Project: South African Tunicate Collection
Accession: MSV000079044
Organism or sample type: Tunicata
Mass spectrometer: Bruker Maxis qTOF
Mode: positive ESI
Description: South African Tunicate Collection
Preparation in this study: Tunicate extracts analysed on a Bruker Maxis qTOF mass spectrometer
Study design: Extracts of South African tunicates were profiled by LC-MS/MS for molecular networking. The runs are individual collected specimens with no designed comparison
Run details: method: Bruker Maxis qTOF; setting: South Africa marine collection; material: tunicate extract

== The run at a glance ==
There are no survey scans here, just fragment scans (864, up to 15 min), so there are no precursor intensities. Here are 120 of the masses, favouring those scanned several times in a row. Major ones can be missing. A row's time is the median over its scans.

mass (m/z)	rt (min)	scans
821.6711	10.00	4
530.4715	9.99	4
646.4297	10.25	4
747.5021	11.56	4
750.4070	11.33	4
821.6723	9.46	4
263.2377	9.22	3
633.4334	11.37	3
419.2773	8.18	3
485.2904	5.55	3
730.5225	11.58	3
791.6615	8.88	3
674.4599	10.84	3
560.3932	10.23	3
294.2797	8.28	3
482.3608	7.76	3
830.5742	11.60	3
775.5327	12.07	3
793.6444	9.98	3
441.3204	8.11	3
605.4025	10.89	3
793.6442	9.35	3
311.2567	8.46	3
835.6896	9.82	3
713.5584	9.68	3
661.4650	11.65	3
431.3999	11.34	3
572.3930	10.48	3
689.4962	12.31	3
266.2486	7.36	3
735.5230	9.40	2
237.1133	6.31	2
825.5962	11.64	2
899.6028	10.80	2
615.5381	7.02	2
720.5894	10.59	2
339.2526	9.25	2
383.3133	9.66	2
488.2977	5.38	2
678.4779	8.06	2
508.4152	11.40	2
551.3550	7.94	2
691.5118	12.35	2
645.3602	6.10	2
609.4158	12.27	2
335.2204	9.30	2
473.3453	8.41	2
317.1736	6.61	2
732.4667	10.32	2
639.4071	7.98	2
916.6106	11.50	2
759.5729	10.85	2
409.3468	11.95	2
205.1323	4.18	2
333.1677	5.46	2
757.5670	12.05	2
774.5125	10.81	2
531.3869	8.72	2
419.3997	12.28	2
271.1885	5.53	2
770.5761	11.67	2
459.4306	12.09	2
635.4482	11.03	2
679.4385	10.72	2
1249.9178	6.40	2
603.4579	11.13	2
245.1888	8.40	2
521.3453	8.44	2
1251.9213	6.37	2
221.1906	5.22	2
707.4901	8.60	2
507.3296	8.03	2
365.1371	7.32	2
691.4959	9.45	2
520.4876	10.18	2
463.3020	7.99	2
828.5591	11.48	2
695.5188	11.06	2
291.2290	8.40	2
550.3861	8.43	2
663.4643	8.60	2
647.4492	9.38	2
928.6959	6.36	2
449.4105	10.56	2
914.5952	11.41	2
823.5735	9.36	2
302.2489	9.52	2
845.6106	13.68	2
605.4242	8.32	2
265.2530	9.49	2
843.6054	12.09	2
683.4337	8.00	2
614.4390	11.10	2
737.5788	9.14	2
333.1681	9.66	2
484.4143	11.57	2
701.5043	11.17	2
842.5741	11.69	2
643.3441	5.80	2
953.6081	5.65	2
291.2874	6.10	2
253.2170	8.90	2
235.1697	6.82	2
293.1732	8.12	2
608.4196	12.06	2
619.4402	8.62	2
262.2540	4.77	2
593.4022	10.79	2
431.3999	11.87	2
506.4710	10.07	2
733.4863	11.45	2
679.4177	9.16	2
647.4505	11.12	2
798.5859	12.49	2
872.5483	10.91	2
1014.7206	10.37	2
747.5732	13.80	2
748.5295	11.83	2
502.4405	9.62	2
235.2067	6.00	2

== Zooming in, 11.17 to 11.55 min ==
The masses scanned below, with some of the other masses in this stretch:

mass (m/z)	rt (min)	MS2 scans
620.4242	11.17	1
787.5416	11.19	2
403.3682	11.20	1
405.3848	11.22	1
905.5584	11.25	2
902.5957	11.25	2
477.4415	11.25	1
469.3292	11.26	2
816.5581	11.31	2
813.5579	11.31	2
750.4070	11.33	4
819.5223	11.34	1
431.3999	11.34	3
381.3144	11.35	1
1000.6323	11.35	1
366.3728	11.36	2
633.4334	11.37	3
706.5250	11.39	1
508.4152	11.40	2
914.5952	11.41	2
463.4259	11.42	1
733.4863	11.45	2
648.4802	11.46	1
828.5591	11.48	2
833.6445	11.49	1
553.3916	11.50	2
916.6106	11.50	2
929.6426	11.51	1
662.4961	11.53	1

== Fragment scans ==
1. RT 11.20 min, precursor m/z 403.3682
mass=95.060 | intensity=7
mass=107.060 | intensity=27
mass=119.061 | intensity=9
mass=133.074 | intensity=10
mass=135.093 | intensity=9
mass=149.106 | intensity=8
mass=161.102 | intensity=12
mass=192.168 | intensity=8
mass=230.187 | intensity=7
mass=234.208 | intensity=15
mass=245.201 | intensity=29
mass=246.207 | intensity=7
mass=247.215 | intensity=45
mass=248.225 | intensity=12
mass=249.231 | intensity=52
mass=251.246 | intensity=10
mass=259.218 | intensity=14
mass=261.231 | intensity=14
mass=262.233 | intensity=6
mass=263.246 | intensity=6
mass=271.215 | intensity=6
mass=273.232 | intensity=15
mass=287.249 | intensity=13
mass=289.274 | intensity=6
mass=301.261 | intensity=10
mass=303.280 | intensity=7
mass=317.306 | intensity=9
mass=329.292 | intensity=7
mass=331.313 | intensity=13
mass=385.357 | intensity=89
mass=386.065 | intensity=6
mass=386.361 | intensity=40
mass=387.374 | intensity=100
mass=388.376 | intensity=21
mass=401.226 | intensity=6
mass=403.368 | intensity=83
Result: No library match. Candidate ion formulas, none certain: C26H47N2O+ 0.88. The first would be C26H46N2O as [M+H]+. Under C26H47N2O+: fragment formulas: 385.357 C26H45N2+, 331.313 C22H39N2+, 303.280 C20H35N2+, 287.249 C19H31N2+, 273.232 C18H29N2+, 261.231 C17H29N2+, 259.218 C17H27N2+, 249.231 C16H29N2+, 245.201 C16H25N2+, 135.093 C8H11N2+, 119.061 C7H7N2+, 107.060 C6H7N2+, 95.060 C5H7N2+. Precursor loses H2O to 385.357.

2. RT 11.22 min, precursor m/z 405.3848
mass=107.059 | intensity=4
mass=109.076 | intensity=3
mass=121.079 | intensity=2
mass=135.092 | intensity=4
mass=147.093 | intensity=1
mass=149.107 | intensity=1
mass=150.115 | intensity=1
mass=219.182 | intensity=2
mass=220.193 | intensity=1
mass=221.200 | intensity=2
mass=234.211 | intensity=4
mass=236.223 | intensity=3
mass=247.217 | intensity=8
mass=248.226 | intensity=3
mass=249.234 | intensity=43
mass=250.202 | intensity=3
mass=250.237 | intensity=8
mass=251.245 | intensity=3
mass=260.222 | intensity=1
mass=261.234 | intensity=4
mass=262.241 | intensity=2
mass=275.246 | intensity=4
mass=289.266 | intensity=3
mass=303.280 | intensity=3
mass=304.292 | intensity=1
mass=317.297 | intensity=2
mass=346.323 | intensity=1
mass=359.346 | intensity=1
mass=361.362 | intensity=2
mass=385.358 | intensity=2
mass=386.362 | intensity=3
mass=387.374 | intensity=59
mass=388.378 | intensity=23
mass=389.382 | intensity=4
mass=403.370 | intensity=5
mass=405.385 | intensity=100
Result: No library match. No formula scored well. Precursor loses H2O to 387.374. By mass alone: 109.076 C6H9N2+.

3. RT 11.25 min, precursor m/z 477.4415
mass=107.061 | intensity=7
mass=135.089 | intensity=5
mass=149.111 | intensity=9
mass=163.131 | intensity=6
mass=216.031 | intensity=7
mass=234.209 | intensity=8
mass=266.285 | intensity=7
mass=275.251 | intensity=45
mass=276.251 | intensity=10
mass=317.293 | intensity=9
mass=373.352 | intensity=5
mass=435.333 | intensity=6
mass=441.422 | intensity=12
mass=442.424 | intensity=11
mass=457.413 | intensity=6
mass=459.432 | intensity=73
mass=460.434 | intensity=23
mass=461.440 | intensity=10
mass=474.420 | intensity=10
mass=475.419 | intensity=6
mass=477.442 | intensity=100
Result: Tentative composition C30H57N2O2+.
Peak assignments:
  477.442 precursor
  459.432 C30H55N2O+ (loss of H2O)
  441.422 C30H53N2+ (loss of 2 H2O)
  275.251 C18H31N2+
  266.285 C18H36N+
  107.061 C6H7N2+

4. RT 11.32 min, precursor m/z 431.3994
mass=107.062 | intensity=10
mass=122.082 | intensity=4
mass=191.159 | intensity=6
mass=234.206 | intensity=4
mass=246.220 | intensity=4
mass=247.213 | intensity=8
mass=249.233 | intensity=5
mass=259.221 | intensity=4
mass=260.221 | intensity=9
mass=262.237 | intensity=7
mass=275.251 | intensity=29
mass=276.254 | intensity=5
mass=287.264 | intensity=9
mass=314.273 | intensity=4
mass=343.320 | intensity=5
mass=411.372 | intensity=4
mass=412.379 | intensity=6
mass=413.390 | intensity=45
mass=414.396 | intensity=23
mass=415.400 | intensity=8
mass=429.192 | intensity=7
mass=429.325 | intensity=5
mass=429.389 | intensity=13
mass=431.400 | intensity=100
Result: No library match. No formula scored well. Precursor loses H2O to 413.390. By mass alone: 122.082 C4H12NO3+.

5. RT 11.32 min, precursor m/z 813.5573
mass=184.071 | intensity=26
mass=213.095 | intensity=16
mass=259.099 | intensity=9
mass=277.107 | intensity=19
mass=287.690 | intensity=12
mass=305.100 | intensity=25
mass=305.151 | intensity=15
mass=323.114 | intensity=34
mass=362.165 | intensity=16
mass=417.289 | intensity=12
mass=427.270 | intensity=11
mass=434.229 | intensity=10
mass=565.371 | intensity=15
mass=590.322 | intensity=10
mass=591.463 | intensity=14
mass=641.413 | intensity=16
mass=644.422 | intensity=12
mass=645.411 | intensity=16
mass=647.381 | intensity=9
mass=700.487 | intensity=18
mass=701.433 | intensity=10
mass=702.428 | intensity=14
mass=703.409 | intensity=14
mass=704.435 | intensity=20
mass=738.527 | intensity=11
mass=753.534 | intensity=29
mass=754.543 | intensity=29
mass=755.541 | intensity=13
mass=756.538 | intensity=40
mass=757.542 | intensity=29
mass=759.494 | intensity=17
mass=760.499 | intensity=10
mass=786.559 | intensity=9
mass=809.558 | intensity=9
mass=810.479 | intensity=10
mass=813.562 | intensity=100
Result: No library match. No formula scored well. Precursor loses C2H4O2 to 753.534, C2H5NO2 to 738.527.

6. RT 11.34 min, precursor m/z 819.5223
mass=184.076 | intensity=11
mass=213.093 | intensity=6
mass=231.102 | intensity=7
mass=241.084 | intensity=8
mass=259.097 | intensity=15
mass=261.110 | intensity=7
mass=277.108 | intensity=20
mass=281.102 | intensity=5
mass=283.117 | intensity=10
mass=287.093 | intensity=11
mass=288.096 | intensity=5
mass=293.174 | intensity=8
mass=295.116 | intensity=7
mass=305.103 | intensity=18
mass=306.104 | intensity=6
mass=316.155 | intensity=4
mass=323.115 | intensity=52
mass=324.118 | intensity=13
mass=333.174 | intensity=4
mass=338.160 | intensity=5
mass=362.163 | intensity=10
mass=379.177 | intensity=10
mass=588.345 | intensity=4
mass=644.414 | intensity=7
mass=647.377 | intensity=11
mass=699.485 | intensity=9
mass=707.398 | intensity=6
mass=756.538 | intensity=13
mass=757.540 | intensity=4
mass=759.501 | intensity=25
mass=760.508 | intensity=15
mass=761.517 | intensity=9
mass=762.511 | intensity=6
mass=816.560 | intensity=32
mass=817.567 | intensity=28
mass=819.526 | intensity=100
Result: C44H76NaO12+; most likely C44H76O12 as [M+Na]+. No structure assigned.
Peak assignments:
  819.526 precursor
  759.501 C42H72NaO10+ (loss of C2H4O2)
  707.398 C36H60NaO12+
  647.377 C34H56NaO10+
  379.177 C20H27O7+
  323.115 C16H19O7+
  305.103 C16H17O6+
  287.093 C16H15O5+
  277.108 C15H17O5+
  261.110 C13H18NaO4+
  259.097 C15H15O4+
  241.084 C13H14NaO3+
  231.102 C14H15O3+
  213.093 C14H13O2+

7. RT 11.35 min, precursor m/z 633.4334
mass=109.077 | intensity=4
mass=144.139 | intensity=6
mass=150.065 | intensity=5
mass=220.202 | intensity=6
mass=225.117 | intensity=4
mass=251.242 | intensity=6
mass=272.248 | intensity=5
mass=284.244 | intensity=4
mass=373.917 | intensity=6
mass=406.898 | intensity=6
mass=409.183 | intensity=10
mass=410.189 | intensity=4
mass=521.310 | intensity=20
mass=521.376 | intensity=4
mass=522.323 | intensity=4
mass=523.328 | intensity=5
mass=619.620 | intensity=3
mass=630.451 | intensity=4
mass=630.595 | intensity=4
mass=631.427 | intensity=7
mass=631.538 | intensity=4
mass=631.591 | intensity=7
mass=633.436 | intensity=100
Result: Tentative composition C35H62NaO8+.

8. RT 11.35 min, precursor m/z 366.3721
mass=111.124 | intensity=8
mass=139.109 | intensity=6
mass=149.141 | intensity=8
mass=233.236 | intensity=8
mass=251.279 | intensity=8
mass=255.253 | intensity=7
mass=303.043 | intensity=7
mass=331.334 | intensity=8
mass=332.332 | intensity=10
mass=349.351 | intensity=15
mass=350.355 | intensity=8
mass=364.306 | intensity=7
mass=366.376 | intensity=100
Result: Tentative composition C24H48NO+.

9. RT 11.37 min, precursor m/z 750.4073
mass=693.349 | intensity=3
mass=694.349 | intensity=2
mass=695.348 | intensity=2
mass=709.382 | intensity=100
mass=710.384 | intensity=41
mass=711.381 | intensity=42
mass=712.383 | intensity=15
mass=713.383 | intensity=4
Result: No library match. Candidate ion formulas, none certain: C39H60NO13+ 0.13.

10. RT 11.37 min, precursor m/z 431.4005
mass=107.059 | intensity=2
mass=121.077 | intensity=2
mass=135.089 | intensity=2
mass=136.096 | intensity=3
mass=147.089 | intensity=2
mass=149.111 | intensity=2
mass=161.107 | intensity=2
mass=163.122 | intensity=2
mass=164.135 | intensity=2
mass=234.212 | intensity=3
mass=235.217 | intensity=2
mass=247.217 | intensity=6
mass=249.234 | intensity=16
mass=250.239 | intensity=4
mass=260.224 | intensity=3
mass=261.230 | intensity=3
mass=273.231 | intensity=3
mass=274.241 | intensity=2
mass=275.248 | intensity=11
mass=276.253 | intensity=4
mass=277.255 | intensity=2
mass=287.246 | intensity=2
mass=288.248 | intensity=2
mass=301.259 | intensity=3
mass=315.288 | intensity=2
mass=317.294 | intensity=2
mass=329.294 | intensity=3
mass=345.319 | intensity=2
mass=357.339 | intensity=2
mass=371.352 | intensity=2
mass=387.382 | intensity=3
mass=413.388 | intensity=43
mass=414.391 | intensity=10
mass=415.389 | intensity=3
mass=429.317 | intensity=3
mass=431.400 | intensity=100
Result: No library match. Candidate ion formulas, none certain: C28H51N2O+ 0.83. The first would be C28H50N2O as [M+H]+. Under C28H51N2O+: assigned ions: 413.388 C28H49N2+, 329.294 C22H37N2+, 275.248 C18H31N2+, 273.231 C18H29N2+, 249.234 C16H29N2+, 247.217 C16H27N2+, 163.122 C10H15N2+, 161.107 C10H13N2+, 121.077 C7H9N2+, 107.059 C6H7N2+.

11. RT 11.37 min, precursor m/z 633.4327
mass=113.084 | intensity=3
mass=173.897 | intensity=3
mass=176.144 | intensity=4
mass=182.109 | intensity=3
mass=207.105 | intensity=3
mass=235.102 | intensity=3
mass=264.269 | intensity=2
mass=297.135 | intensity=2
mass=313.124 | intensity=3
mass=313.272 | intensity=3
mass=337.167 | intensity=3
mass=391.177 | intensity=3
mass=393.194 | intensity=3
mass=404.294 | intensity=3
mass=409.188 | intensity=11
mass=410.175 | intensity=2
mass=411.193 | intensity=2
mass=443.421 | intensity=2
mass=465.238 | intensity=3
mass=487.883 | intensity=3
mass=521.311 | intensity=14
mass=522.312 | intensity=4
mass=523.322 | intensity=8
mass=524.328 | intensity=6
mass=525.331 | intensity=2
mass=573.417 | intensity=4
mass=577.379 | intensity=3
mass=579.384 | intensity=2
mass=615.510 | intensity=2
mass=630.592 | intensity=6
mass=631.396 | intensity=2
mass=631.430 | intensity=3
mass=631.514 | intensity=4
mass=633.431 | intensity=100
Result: Tentative composition C35H62NaO8+.

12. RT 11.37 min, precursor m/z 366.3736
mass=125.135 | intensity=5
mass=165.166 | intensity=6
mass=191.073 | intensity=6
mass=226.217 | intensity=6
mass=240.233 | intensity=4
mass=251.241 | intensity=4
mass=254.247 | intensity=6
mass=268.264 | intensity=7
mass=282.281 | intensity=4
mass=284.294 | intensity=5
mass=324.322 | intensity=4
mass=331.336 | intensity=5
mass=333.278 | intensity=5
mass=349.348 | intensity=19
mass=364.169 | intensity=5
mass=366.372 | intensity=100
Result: Tentative composition C24H48NO+.
Peak assignments:
  366.372 precursor
  349.348 C24H45O+ (loss of NH3)
  331.336 C24H43+ (loss of H2O + NH3)
  284.294 C18H38NO+ (loss of C6H10)
  282.281 C18H36NO+ (loss of C6H12)
  268.264 C17H34NO+ (loss of C7H14)
  254.247 C16H32NO+
  240.233 C15H30NO+
  226.217 C14H28NO+

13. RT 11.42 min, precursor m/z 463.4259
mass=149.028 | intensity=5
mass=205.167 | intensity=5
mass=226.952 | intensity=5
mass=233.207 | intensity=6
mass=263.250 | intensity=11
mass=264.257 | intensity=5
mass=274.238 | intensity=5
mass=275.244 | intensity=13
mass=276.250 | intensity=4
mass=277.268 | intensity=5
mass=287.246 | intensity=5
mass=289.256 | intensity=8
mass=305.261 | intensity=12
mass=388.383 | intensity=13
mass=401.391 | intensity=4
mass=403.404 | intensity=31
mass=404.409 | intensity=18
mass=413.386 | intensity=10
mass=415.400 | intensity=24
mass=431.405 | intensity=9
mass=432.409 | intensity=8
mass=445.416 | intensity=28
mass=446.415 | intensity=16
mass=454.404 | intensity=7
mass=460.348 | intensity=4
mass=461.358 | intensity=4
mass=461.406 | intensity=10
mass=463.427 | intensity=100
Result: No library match. No formula scored well. Precursor loses H2O to 445.416, C2H4O2 to 403.404.

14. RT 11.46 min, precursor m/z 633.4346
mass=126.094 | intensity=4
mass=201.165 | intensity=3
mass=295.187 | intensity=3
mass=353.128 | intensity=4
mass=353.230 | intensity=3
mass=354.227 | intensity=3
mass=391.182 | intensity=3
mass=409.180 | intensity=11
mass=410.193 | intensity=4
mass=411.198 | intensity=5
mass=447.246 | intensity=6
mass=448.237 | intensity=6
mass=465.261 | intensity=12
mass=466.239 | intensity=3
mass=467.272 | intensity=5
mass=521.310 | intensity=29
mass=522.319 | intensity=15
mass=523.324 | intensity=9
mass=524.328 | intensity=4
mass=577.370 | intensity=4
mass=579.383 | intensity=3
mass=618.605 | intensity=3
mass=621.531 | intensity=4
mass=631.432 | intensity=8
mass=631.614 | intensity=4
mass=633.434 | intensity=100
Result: Tentative composition C35H62NaO8+. A better scan would help confirm this.
Peak assignments:
  633.434 precursor
  579.383 C31H56NaO8+ (loss of C4H6)
  577.370 C31H54NaO8+ (loss of C4H8)
  521.310 C27H46NaO8+
  411.198 C19H32NaO8+
  353.230 C18H34NaO5+
  295.187 C15H28NaO4+
  201.165 C15H21+

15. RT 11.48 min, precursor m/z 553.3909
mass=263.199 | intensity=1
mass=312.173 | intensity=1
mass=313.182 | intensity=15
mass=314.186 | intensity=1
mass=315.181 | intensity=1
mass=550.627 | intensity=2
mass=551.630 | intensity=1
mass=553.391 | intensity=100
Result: C30H58NaO5S+; most likely C30H58O5S as [M+Na]+. No structure assigned.
Candidates for C30H58O5S [M+Na]+, with the chance of each:
  Didodecyl 3,3'-sulphinylbispropionate, CCCCCCCCCCCCOC(=O)CC[S+]([O-])CCC(=O)OCCCCCCCCCCCC (37%)
  none of these (63%)

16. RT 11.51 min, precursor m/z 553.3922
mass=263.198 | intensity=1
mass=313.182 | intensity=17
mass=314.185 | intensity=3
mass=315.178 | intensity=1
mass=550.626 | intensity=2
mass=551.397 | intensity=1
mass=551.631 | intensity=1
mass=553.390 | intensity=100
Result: C30H58NaO5S+; most likely C30H58O5S as [M+Na]+. No structure assigned.
Peak assignments:
  553.390 precursor
  263.198 C15H28NaO2+
Candidates for C30H58O5S [M+Na]+, with the chance of each:
  Didodecyl 3,3'-sulphinylbispropionate, CCCCCCCCCCCCOC(=O)CC[S+]([O-])CCC(=O)OCCCCCCCCCCCC (37%)
  none of these (63%)

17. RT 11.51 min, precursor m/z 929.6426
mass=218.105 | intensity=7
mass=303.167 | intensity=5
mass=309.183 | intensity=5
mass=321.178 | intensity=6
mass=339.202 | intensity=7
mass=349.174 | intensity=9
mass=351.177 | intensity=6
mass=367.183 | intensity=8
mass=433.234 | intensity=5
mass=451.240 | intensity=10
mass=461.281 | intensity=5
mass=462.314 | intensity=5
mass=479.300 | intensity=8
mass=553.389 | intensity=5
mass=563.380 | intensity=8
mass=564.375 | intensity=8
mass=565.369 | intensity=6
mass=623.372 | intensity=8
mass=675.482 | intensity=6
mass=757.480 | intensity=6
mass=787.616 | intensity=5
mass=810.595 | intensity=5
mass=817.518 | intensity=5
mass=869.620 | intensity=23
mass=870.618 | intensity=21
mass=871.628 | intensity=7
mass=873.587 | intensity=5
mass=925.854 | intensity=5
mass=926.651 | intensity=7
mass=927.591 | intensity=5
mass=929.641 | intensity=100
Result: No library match. No formula scored well. Precursor loses C4H8 to 873.587, C2H4O2 to 869.620.

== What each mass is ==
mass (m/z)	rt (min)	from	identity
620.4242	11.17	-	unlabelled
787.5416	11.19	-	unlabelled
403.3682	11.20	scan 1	unlabelled
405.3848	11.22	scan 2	unlabelled
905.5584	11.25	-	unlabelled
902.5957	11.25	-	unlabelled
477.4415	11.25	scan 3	tentatively C30H57N2O2+
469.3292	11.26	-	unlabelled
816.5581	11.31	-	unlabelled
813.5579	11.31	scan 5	unlabelled
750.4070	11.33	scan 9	unlabelled
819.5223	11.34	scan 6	probably C44H76O12 [M+Na]+
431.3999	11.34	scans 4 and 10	unlabelled
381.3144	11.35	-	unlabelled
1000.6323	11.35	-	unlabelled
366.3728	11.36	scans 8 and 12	tentatively C24H48NO+
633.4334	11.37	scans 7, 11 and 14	tentatively C35H62NaO8+
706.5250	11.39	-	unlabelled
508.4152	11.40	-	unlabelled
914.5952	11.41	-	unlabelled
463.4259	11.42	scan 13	unlabelled
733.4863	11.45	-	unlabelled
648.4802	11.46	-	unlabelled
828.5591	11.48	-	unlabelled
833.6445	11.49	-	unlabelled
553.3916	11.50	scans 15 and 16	probably C30H58O5S [M+Na]+
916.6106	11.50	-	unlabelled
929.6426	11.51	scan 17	unlabelled
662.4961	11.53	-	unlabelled